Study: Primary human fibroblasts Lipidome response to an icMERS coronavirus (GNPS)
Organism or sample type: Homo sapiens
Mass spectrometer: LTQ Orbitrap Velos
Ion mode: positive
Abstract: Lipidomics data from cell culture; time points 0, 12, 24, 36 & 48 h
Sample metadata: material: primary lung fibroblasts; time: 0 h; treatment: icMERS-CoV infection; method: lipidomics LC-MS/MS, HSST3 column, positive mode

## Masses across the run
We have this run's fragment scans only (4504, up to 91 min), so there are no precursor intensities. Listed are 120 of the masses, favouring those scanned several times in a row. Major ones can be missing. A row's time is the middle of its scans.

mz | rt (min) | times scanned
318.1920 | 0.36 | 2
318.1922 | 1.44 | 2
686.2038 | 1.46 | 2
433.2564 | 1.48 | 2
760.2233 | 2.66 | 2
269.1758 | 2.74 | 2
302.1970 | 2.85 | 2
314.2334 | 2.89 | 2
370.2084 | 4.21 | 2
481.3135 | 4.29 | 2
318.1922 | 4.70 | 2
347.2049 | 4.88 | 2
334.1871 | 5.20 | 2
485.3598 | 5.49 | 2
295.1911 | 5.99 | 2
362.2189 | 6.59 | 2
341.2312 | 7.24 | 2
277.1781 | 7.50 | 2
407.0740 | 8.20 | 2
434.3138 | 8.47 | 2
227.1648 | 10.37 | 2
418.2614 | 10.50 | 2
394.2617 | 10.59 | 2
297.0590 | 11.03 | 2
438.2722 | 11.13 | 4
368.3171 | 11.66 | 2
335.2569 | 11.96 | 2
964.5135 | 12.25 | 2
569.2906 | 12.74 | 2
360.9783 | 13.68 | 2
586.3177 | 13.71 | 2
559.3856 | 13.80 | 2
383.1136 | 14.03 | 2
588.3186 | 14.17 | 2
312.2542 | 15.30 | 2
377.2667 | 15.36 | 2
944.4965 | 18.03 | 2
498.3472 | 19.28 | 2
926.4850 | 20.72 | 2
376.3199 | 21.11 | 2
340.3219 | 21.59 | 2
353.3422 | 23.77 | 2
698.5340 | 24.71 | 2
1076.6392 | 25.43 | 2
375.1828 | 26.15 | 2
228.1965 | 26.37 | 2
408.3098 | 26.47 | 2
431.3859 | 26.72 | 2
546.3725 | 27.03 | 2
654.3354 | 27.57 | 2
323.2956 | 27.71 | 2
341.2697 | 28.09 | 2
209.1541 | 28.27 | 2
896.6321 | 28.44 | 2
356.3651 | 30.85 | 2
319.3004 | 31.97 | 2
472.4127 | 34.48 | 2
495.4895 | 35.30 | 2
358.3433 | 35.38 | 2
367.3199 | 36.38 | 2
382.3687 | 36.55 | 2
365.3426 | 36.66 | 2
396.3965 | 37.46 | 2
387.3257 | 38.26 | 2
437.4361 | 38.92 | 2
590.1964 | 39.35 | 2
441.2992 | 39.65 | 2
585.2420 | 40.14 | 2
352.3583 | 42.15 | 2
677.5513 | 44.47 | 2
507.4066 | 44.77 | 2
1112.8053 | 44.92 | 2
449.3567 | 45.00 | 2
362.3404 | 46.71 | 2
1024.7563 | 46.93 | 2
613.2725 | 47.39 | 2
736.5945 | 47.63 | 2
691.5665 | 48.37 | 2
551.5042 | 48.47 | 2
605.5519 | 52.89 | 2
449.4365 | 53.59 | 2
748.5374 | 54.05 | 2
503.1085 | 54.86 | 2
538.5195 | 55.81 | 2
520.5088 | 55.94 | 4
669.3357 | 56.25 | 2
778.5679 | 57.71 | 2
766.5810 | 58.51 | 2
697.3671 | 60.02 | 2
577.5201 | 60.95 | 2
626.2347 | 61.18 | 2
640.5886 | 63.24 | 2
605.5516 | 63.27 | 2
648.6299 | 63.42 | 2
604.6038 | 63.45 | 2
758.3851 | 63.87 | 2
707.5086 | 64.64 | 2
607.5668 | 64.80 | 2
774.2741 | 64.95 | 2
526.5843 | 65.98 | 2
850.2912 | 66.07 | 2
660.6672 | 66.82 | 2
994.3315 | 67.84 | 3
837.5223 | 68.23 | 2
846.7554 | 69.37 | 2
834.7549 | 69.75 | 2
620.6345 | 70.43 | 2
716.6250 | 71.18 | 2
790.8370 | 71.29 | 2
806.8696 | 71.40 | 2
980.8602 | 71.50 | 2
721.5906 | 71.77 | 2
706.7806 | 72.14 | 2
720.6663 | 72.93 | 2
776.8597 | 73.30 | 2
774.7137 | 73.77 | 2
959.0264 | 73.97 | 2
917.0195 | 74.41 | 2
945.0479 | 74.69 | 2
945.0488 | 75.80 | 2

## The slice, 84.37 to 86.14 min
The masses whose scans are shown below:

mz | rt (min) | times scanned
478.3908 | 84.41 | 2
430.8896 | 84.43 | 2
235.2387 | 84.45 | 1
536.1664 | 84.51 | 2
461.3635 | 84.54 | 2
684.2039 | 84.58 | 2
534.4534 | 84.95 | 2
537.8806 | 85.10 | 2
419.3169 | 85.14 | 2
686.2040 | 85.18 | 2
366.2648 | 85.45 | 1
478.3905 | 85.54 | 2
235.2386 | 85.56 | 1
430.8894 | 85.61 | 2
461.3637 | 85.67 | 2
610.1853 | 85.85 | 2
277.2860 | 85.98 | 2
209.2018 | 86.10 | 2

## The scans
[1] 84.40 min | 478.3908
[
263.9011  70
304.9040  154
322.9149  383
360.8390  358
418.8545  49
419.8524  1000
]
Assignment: Tentative composition C29H52NO4+. This scan alone may not settle the call. Some main peaks are unassigned, so the spectrum may be mixed.

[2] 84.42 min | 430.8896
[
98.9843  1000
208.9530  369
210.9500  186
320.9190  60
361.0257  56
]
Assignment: Reads as inorganic or metal-containing ion.

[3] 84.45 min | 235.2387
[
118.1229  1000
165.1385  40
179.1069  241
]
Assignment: Composition C12H31N2O2+; not identified further.
Annotated peaks: m/z 118.1229 C6H16NO+

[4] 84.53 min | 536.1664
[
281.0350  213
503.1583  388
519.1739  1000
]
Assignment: Reads as siloxane background ion. This scan alone may not settle the call.

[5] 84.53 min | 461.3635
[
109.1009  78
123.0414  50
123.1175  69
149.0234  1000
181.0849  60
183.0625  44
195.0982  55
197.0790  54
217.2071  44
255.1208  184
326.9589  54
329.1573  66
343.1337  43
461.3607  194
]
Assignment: C29H49O4+; most likely C29H48O4 as [M+H]+. No structure assigned. Class: Benzene and substituted derivatives. This scan alone may not settle the call.
Ranked candidates for C29H48O4 [M+H]+: 1-O-decyl 2-O-undecyl benzene-1,2-dicarboxylate, CCCCCCCCCCCOC(=O)c1ccccc1C(=O)OCCCCCCCCCC (22%); CCCCCCCCCCCCCCOC(=O)c1ccccc1C(=O)OC(C(C)C)C(C)C (4%); 2-O-heptan-2-yl 1-O-tetradecyl benzene-1,2-dicarboxylate, CCCCCCCCCCCCCCOC(=O)c1ccccc1C(=O)OC(C)CCCCC (3%); 1-O-decyl 2-O-(9-methyldecyl) benzene-1,2-dicarboxylate, CCCCCCCCCCOC(=O)c1ccccc1C(=O)OCCCCCCCCC(C)C (3%); none of these (68%)
Annotated peaks: m/z 109.1009 C8H13+; m/z 123.1175 C9H15+; m/z 149.0234 C8H5O3+; m/z 461.3607 C29H49O4+ (precursor)

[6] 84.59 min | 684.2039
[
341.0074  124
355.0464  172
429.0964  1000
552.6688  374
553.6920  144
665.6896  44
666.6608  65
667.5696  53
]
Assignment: Reads as siloxane background ion. This scan alone may not settle the call.

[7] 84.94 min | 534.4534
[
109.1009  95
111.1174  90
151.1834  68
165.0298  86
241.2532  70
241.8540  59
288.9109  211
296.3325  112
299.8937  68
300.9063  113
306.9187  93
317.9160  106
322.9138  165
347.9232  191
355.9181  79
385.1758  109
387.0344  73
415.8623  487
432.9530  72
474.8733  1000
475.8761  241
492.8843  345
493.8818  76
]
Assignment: Fragments with one fitting formula: 111.1174 C8H15+, 109.1009 C8H13+. No formula scored well. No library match.

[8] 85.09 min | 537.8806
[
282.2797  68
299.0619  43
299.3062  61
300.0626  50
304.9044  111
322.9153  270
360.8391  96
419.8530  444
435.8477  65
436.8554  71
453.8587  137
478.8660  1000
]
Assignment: Reads as inorganic or metal-containing ion.

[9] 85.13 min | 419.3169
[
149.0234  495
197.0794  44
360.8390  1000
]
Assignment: C26H43O4+; most likely C26H42O4 as [M+H]+. No structure assigned. Some main peaks are unassigned, so the spectrum may be mixed.

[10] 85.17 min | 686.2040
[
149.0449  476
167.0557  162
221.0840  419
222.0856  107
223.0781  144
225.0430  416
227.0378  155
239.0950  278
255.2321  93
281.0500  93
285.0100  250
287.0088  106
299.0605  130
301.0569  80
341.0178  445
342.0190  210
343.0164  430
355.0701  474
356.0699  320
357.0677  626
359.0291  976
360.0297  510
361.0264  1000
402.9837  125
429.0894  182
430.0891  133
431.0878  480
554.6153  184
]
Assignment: Reads as siloxane background ion.

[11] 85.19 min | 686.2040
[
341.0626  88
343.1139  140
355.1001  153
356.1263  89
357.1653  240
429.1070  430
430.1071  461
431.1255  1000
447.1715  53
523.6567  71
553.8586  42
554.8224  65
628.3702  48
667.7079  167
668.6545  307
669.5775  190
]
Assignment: Reads as siloxane background ion. This scan alone may not settle the call.

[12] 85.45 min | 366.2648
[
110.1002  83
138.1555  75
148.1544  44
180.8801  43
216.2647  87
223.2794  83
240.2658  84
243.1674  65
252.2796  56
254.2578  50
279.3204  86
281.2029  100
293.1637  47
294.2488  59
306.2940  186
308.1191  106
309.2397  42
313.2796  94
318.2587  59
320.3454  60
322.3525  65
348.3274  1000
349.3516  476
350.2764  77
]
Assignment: Tentative composition C21H36NO4+. Some main peaks are unassigned, so the spectrum may be mixed.

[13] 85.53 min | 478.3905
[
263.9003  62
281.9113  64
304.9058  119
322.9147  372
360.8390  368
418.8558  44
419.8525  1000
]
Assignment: Tentative composition C29H52NO4+. This scan alone may not settle the call. Some main peaks are unassigned, so the spectrum may be mixed.

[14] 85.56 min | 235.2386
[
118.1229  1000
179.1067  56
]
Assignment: Composition C12H31N2O2+; not identified further.
Annotated peaks: m/z 118.1229 C6H16NO+

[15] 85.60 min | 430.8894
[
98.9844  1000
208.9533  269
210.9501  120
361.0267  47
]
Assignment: Reads as inorganic or metal-containing ion.

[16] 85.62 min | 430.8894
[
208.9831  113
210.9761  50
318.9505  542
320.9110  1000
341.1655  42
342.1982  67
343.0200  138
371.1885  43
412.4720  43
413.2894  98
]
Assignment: Reads as inorganic or metal-containing ion. This scan alone may not settle the call.

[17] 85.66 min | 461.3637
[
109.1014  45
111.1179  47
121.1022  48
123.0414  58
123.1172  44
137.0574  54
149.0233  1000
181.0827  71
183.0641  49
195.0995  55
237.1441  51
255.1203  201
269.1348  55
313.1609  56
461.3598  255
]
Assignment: C29H49O4+; most likely C29H48O4 as [M+H]+. No structure assigned. Class: Benzene and substituted derivatives. This scan alone may not settle the call.
Ranked candidates for C29H48O4 [M+H]+: 1-O-decyl 2-O-undecyl benzene-1,2-dicarboxylate, CCCCCCCCCCCOC(=O)c1ccccc1C(=O)OCCCCCCCCCC (13%); 2-henicosoxycarbonylbenzoic acid, CCCCCCCCCCCCCCCCCCCCCOC(=O)c1ccccc1C(=O)O (8%); none of these (79%)
Annotated peaks: m/z 109.1014 C8H13+; m/z 111.1179 C8H15+; m/z 121.1022 C9H13+; m/z 123.1172 C9H15+; m/z 149.0233 C8H5O3+; m/z 461.3598 C29H49O4+ (precursor)

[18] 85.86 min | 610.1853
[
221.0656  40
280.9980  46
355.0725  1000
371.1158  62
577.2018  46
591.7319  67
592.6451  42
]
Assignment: Reads as siloxane background ion. This scan alone may not settle the call.

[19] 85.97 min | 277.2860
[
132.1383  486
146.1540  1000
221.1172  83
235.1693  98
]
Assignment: Fragments with one fitting formula: 146.1540 C8H20NO+, 132.1383 C7H18NO+. No formula scored well. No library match.

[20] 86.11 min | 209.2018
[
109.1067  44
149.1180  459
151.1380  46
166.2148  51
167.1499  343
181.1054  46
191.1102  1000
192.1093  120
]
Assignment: Composition C13H25N2+; not identified further. This scan alone may not settle the call. Some main peaks are unassigned, so the spectrum may be mixed.

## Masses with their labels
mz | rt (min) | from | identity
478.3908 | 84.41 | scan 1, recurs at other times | tentatively C29H52NO4+ (the spectrum may be mixed) (perhaps background, or a peak's tail)
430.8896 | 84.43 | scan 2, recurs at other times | probably an inorganic or metal-containing ion (perhaps background, or a peak's tail)
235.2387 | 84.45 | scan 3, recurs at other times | C12H31N2O2+ (perhaps background, or a peak's tail)
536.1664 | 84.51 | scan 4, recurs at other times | probably a siloxane background ion (perhaps background, or a peak's tail)
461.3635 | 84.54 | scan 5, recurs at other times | probably C29H48O4 [M+H]+ (perhaps background, or a peak's tail)
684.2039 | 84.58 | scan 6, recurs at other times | probably a siloxane background ion (perhaps background, or a peak's tail)
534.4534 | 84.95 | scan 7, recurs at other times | no label (perhaps background, or a peak's tail)
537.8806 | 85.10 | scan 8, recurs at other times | probably an inorganic or metal-containing ion (perhaps background, or a peak's tail)
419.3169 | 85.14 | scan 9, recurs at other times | probably C26H42O4 [M+H]+ (the spectrum may be mixed) (perhaps background, or a peak's tail)
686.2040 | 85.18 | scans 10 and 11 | probably a siloxane background ion
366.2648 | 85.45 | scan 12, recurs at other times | tentatively C21H36NO4+ (the spectrum may be mixed) (perhaps background, or a peak's tail)
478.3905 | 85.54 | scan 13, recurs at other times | tentatively C29H52NO4+ (the spectrum may be mixed) (perhaps background, or a peak's tail)
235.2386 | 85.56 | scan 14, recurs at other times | C12H31N2O2+ (perhaps background, or a peak's tail)
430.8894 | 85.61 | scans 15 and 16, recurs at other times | probably an inorganic or metal-containing ion (perhaps background, or a peak's tail)
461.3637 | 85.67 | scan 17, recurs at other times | probably C29H48O4 [M+H]+ (perhaps background, or a peak's tail)
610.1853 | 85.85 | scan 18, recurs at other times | probably a siloxane background ion (perhaps background, or a peak's tail)
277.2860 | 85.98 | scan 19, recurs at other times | no label (perhaps background, or a peak's tail)
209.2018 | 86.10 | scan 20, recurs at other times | probably C13H25N2+ (the spectrum may be mixed) (perhaps background, or a peak's tail)